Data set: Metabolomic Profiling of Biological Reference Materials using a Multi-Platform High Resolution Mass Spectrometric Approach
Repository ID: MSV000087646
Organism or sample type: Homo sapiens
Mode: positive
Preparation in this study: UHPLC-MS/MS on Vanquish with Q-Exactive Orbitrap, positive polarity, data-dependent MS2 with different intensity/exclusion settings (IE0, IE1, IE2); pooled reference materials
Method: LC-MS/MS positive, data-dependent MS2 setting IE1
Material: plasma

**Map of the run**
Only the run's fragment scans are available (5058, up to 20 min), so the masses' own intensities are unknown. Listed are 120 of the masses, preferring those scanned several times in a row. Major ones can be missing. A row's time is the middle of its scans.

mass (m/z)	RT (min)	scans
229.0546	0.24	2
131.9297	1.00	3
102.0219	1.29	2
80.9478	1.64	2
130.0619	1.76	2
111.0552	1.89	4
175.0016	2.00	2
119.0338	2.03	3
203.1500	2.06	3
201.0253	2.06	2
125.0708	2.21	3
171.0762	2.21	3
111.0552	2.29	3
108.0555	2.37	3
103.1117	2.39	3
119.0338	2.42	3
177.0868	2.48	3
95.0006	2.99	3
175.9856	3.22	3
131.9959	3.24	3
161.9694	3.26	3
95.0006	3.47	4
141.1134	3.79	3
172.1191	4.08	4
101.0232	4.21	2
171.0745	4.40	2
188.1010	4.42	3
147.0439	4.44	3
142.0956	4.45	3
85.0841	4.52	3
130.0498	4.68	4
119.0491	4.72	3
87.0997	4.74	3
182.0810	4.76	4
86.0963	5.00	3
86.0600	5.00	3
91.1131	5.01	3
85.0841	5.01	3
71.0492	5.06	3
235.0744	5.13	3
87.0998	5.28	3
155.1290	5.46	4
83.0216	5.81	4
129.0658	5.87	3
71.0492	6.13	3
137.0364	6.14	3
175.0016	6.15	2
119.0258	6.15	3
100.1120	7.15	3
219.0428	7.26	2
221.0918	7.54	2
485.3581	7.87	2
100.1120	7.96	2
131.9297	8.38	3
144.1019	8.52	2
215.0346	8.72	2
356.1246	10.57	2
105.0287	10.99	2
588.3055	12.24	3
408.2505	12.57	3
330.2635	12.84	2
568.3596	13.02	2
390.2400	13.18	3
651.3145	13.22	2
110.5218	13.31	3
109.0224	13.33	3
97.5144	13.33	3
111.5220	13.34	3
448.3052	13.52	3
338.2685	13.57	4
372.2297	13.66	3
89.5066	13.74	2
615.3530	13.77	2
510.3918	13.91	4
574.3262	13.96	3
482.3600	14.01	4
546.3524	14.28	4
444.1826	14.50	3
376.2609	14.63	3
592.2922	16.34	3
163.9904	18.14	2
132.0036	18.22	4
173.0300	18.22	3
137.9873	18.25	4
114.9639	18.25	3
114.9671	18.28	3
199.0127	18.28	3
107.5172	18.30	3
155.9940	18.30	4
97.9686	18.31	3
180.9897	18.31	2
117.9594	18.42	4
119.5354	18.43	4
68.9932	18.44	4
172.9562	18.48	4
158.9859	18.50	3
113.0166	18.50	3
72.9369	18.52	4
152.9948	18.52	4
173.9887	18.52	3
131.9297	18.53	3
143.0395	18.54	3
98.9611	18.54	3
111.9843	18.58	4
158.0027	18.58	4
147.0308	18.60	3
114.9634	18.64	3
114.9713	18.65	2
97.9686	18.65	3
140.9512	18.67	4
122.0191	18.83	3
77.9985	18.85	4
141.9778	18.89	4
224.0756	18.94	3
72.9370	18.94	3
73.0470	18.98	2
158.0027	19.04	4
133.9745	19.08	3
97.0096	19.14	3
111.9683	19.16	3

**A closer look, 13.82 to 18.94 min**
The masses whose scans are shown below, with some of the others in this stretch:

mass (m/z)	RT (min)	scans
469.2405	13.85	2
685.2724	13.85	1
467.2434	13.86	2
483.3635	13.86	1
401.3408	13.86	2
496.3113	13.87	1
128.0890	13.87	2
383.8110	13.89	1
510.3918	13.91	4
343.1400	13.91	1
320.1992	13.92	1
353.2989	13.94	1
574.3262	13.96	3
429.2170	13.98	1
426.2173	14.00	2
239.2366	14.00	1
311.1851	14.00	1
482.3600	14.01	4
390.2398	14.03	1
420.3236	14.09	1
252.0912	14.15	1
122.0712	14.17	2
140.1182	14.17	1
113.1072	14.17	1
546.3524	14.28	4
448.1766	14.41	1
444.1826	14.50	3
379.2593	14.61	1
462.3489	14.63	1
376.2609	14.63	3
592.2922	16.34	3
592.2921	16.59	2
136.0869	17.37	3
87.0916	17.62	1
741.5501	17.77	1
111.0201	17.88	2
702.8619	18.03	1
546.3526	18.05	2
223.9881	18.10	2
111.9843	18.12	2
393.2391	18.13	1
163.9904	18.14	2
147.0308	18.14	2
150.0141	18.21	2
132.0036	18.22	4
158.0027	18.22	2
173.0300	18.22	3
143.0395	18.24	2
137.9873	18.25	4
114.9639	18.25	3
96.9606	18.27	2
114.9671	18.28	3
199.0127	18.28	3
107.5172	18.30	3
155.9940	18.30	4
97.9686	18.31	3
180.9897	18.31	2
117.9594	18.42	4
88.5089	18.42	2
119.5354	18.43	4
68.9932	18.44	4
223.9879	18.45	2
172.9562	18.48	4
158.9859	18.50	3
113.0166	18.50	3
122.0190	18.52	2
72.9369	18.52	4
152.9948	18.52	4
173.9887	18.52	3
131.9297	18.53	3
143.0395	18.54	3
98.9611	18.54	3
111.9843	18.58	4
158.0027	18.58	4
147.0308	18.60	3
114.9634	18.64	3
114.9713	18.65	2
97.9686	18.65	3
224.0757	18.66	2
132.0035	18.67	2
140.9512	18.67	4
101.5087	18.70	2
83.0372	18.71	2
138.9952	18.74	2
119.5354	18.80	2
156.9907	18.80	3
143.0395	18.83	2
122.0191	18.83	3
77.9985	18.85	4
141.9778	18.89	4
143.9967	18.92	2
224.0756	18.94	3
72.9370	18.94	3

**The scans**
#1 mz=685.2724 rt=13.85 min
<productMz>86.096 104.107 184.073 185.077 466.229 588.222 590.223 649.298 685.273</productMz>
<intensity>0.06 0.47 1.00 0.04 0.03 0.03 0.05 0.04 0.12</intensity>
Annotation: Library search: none. Tentative formulas, best first: C36H40F3N2O8+ 0.83; C36H42N2NaO10+ 0.09. If right, neutral C36H39F3N2O8, [M+H]+. Under C36H40F3N2O8+: fragment formulas: 104.107 C5H14NO+, 86.096 C5H12N+.

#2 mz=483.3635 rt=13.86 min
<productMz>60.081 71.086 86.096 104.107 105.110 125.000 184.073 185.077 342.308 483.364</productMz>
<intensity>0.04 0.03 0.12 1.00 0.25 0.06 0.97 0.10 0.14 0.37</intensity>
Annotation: A weak lead: LPC O-16:0, C24H52NO6P, [M+H]+. The selected precursor is its M+1 isotope peak. Confidence 0.57.

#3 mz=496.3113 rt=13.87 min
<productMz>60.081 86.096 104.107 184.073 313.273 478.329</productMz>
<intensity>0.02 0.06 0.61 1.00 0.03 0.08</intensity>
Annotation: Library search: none. No formula scored well. Low-mass fragments fit 104.107 C5H14NO+, 86.096 C5H12N+. Commonly read as 104.107 (choline), though other structures fit.

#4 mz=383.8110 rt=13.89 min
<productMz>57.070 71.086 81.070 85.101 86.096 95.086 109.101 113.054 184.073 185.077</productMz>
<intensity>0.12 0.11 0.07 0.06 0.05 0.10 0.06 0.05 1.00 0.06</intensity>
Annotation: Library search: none. No formula scored well. Low-mass fragments fit 109.101 C8H13+, 95.086 C7H11+, 85.101 C6H13+, 81.070 C6H9+, 71.086 C5H11+, 57.070 C4H9+.

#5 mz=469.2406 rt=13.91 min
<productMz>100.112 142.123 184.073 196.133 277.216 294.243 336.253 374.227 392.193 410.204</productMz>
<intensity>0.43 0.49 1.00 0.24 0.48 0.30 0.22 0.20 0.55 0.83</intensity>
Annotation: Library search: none. No formula scored well. Low-mass fragments fit 142.123 C8H16NO+, 100.112 C6H14N+.

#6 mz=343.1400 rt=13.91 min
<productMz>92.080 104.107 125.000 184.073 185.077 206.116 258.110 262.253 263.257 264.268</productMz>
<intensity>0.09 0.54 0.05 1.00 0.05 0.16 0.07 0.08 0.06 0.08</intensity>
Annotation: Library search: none. Tentative formulas, best first: C17H19N4O4+ 0.48. Low-mass fragments fit 104.107 C5H14NO+. Commonly read as 104.107 (choline), though other structures fit.

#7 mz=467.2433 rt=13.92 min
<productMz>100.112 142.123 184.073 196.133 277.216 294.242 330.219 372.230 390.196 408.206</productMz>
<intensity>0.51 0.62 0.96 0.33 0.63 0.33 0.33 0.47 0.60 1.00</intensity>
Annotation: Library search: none. No formula scored well. Low-mass fragments fit 142.123 C8H16NO+, 100.112 C6H14N+.

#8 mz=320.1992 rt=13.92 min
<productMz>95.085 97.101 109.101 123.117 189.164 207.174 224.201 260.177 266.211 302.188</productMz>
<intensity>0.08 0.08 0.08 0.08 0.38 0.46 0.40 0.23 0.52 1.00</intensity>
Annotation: Ion formula probably C16H31ClNO3+. Confidence 0.67.
Peaks: 95.085: C7H11+; 97.101: C7H13+; 109.101: C8H13+; 123.117: C9H15+ (loss of C7H16ClNO3); 189.164: C14H21+; 207.174: C14H23O+; 224.201: C14H26NO+ (loss of C2H5ClO2); 260.177: C14H27ClNO+ (loss of C2H4O2); 266.211: C16H28NO2+; 302.188: C16H29ClNO2+ (loss of H2O)

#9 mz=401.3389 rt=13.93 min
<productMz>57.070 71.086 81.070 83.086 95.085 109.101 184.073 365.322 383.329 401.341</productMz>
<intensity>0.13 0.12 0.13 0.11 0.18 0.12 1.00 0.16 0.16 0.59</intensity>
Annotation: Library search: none. No formula scored well. Mass differences fit H2O to 383.329. Low-mass fragments fit 109.101 C8H13+, 95.085 C7H11+, 83.086 C6H11+, 81.070 C6H9+, 71.086 C5H11+, 57.070 C4H9+.

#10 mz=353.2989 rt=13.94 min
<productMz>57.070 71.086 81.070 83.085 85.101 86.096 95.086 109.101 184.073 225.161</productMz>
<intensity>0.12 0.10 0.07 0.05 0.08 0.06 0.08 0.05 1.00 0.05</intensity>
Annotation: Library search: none. No formula scored well. Low-mass fragments fit 95.086 C7H11+, 86.096 C5H12N+, 85.101 C6H13+, 83.085 C6H11+, 81.070 C6H9+, 71.086 C5H11+, 57.070 C4H9+.

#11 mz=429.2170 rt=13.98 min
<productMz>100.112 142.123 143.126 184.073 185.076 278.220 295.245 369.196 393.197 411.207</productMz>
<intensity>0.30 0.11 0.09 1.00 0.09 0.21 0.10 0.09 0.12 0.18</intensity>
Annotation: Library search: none. No formula scored well. Mass differences fit H2O to 411.207, 2 H2O to 393.197. Low-mass fragments fit 142.123 C8H16NO+, 100.112 C6H14N+.

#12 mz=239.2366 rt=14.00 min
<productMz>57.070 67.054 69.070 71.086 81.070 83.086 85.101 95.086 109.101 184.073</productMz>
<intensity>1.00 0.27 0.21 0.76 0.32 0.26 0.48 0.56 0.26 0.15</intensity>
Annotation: Ion formula C16H31O+; adduct and structure open. Confidence 1.00. Class: Fatty Acyls.
Peaks: 57.070: C4H9+ (loss of C12H22O); 67.054: C5H7+ (loss of C11H24O); 69.070: C5H9+ (loss of C11H22O); 71.086: C5H11+ (loss of C11H20O); 81.070: C6H9+ (loss of C10H22O); 83.086: C6H11+ (loss of C10H20O); 85.101: C6H13+ (loss of C10H18O); 95.086: C7H11+ (loss of C9H20O); 109.101: C8H13+ (loss of C8H18O)

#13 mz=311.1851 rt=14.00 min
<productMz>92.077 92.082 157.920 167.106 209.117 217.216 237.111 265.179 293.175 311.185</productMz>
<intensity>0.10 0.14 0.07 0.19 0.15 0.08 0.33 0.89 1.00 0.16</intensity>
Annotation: Ion formula C17H27O5+; adduct and structure open. This ion alone may not settle the call. Confidence 0.91.
Peaks: 167.106: C10H15O2+ (loss of C7H12O3); 209.117: C12H17O3+ (loss of C5H10O2); 237.111: C13H17O4+ (loss of C4H10O); 265.179: C16H25O3+ (loss of CH2O2); 293.175: C17H25O4+ (loss of H2O); 311.185: precursor

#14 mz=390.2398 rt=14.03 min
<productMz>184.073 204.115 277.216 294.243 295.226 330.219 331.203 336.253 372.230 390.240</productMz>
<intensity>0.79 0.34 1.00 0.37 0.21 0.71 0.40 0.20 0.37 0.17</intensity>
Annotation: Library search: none. Tentative formulas, best first: C19H37NO5P+ 0.51; C24H33NNaO2+ 0.09. If right, neutral C19H36NO5P, [M+H]+. Under C19H37NO5P+: fragments: 372.230 C19H35NO4P+, 331.203 C17H32O4P+, 330.219 C17H33NO3P+, 294.243 C18H32NO2+, 277.216 C18H29O2+, 184.073 C5H15NO4P+. Mass differences fit H2O to 372.230, C2H4O2 to 330.219.

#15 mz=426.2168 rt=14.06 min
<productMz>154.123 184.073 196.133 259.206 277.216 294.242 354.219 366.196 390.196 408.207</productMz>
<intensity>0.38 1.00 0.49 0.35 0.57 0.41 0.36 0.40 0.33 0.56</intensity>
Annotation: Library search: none. No formula scored well. Mass differences fit H2O to 408.207, 2 H2O to 390.196, C2H4O2 to 366.196. Low-mass fragments fit 154.123 C9H16NO+.

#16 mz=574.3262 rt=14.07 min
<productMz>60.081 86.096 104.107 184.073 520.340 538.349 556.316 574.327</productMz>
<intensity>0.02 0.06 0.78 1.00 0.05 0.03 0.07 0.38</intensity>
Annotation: Ion formula C26H54ClNO8P+; adduct and structure open. Confidence 0.90.
Peaks: 86.096: C5H12N+; 104.107: C5H14NO+; 520.340: C26H51NO7P+; 556.316: C26H52ClNO7P+ (loss of H2O); 574.327: precursor
Ranked candidates for C26H54ClNO8P [M]+: CCCCCCCCC(O)C(Cl)CCCCCCCC(=O)OC(CO)CO[P+]([O-])(O)OCC[N+](C)(C)C 0.14; something else 0.86

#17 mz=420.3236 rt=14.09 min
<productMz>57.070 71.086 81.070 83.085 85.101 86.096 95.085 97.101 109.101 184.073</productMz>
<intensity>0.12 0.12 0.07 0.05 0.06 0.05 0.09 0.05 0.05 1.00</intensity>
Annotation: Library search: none. Tentative formulas, best first: C22H47NO4P+ 0.16. Low-mass fragments fit 95.085 C7H11+, 86.096 C5H12N+, 85.101 C6H13+, 83.085 C6H11+, 81.070 C6H9+, 71.086 C5H11+, 57.070 C4H9+.

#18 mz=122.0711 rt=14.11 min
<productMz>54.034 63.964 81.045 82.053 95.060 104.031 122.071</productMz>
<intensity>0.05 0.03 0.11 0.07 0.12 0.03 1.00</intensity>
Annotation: Ion formula C6H8N3+; adduct and structure open. This scan alone may not settle the call. Confidence 0.98.
Peaks: 54.034: C3H4N+ (loss of C3H4N2); 81.045: C4H5N2+ (loss of C2H3N); 95.060: C5H7N2+ (loss of HCN); 122.071: precursor

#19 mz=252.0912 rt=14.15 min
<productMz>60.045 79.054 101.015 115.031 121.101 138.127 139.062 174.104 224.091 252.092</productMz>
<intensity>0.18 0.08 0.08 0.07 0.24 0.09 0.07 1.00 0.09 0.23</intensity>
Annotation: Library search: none. No formula scored well. Low-mass fragments fit 121.101 C9H13+, 79.054 C6H7+, 60.045 C2H6NO+.

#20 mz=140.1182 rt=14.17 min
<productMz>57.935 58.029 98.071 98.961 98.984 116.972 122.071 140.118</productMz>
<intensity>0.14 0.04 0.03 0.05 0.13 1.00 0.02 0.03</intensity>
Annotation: Ion formula probably C7H14N3+. Some main peaks are unassigned, so the spectrum may be mixed.

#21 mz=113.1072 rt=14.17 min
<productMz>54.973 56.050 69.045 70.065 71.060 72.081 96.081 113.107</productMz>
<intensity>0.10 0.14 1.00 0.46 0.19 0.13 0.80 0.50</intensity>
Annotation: Likely formula C6H12N2 ([M+H]+, ion C6H13N2+). Confidence 0.97.
Peaks: 56.050: C3H6N+ (loss of C3H7N); 69.045: C3H5N2+ (loss of C3H8); 70.065: C4H8N+ (loss of C2H5N); 71.060: C3H7N2+ (loss of C3H6); 72.081: C4H10N+ (loss of C2H3N); 96.081: C6H10N+ (loss of NH3); 113.107: precursor

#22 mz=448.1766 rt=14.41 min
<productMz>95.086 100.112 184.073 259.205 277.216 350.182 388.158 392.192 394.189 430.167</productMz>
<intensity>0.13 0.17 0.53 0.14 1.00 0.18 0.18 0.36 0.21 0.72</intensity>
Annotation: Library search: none. No formula scored well. Mass differences fit H2O to 430.167. Low-mass fragments fit 100.112 C6H14N+, 95.086 C7H11+.

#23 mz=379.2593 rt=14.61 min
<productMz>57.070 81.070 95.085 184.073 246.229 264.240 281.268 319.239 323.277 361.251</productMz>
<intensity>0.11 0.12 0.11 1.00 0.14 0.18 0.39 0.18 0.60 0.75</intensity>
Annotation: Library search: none. No formula scored well. Mass differences fit C2H4O2 to 319.239. Low-mass fragments fit 95.085 C7H11+, 81.070 C6H9+, 57.070 C4H9+.

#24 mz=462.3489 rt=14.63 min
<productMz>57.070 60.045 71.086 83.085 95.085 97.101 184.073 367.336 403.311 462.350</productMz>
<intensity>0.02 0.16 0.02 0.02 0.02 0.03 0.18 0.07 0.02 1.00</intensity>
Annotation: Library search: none. No formula scored well. Low-mass fragments fit 97.101 C7H13+, 95.085 C7H11+, 83.085 C6H11+, 71.086 C5H11+, 60.045 C2H6NO+, 57.070 C4H9+.

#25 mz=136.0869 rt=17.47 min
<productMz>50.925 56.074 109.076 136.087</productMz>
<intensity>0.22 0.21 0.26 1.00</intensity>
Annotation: Likely formula C7H9N3 ([M+H]+, ion C7H10N3+).

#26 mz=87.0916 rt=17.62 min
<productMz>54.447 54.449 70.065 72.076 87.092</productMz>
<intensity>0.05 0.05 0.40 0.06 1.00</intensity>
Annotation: Likely formula C4H10N2 ([M+H]+, ion C4H11N2+). Confidence 0.96.
Peaks: 70.065: C4H8N+ (loss of NH3); 87.092: precursor
Ranked candidates for C4H10N2 [M+H]+: Piperazine, C1CNCCN1 0.38; 1-Aminopyrrolidine, NN1CCCC1 0.06; 3-iminobutan-2-amine, CC(=N)C(C)N 0.04; butanimidamide, CCCC(=N)N 0.04; Diazinane, C1CCNNC1 0.03; something else 0.45

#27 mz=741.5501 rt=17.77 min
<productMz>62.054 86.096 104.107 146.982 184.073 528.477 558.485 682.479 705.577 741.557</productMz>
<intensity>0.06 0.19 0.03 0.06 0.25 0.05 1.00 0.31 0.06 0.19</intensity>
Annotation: Likely formula C39H79N2O7P ([M+Na]+, ion C39H79N2NaO7P+). Confidence 0.96. Class: Sphingolipids.
Peaks: 86.096: C5H12N+; 146.982: C2H5NaO4P+; 528.477: C33H63NNaO2+; 558.485: C34H65NNaO3+ (loss of C5H14NO4P); 682.479: C36H70NNaO7P+ (loss of C3H9N); 741.557: precursor

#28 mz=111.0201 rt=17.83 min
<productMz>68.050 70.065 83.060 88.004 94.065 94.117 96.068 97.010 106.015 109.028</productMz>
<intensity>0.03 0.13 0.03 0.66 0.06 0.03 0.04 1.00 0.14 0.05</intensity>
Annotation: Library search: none. No formula scored well.

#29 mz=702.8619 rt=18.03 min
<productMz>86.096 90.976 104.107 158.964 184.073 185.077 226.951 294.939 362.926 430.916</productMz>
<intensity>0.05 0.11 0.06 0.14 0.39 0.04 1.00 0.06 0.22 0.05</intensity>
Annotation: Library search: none. No formula scored well. Low-mass fragments fit 104.107 C5H14NO+, 86.096 C5H12N+.

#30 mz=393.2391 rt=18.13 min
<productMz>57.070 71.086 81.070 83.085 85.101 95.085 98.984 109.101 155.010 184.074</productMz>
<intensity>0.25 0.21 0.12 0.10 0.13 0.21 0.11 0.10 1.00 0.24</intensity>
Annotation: Ion formula C19H38O6P+; adduct and structure open. Confidence 1.00.
Peaks: 57.070: C4H9+; 71.086: C5H11+; 81.070: C6H9+; 83.085: C6H11+; 85.101: C6H13+; 95.085: C7H11+; 98.984: H4O4P+; 109.101: C8H13+; 155.010: C3H8O5P+

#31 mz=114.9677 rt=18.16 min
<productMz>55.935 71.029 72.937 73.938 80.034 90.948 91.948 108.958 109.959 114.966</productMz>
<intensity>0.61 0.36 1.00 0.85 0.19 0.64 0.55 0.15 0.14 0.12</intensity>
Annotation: Likely inorganic or metal-containing ion. Confidence 0.80.

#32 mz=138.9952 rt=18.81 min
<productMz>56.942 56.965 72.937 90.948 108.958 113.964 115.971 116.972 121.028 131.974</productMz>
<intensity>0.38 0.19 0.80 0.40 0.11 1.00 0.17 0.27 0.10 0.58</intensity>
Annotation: Likely inorganic or metal-containing ion. Confidence 0.80.

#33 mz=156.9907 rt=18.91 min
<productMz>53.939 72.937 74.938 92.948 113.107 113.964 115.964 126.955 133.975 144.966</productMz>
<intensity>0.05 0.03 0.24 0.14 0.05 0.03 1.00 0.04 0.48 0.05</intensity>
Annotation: Likely inorganic or metal-containing ion. Confidence 0.80.

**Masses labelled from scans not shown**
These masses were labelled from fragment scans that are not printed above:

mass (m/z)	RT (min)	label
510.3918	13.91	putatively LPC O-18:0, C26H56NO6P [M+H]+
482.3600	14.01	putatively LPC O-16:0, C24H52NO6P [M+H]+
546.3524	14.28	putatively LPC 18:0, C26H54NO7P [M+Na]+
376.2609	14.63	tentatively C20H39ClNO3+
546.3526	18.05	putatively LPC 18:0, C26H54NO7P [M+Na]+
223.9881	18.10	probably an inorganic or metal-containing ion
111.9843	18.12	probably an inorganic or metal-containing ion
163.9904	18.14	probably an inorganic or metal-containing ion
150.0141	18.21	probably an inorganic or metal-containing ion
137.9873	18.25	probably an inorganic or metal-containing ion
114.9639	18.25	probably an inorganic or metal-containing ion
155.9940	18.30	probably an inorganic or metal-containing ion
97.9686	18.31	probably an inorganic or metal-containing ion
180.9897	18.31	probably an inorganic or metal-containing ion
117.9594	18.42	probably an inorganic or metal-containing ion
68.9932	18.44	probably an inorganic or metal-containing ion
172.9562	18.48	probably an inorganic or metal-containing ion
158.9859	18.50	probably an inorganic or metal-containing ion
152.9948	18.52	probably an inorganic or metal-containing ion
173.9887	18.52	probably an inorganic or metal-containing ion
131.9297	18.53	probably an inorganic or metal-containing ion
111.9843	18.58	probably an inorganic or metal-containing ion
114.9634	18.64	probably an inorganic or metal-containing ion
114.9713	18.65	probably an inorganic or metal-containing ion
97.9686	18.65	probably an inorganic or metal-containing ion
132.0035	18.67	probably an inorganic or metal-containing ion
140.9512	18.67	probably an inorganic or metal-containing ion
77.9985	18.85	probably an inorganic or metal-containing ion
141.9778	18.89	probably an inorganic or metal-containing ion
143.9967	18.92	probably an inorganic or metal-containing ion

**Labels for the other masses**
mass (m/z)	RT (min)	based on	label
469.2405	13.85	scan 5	unknown
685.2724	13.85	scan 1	unknown
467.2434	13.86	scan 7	unknown
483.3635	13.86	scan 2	perhaps an isotope peak of C24H53NO6P+
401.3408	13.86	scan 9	unknown
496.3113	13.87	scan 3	unknown
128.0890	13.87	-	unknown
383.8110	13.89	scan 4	unknown
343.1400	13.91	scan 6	unknown
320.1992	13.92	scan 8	tentatively C16H31ClNO3+
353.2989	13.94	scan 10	unknown
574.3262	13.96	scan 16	C26H54ClNO8P+
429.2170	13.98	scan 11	unknown
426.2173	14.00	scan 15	unknown
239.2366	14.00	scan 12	C16H31O+
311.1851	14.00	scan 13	probably C17H27O5+
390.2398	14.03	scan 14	unknown
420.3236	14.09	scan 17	unknown
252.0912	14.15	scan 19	unknown
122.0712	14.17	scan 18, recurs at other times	probably C6H8N3+ (perhaps background, or a peak's tail)
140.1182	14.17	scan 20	tentatively C7H14N3+ (the spectrum may be mixed)
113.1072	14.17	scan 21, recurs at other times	probably C6H12N2 [M+H]+ (perhaps background, or a peak's tail)
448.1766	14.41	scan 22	unknown
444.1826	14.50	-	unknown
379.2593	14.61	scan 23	unknown
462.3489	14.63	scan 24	unknown
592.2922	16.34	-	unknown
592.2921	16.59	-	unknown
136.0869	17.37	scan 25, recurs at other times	probably C7H9N3 [M+H]+ (perhaps background, or a peak's tail)
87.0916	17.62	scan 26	probably C4H10N2 [M+H]+
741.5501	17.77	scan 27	probably C39H79N2O7P [M+Na]+
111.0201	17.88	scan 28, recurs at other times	unknown (perhaps background, or a peak's tail)
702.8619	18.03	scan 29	unknown
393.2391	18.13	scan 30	C19H38O6P+
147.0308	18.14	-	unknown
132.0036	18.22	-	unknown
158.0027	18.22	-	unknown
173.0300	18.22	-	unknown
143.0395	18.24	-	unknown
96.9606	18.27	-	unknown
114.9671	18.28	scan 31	probably an inorganic or metal-containing ion
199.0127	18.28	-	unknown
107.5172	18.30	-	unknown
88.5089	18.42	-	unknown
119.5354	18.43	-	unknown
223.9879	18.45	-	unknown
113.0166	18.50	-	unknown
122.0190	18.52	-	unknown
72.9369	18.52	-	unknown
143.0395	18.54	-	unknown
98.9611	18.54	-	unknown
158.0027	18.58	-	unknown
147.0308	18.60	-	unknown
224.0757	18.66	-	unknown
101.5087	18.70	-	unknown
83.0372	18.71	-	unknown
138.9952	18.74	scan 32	probably an inorganic or metal-containing ion
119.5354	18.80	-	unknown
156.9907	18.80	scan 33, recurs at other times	probably an inorganic or metal-containing ion (perhaps background, or a peak's tail)
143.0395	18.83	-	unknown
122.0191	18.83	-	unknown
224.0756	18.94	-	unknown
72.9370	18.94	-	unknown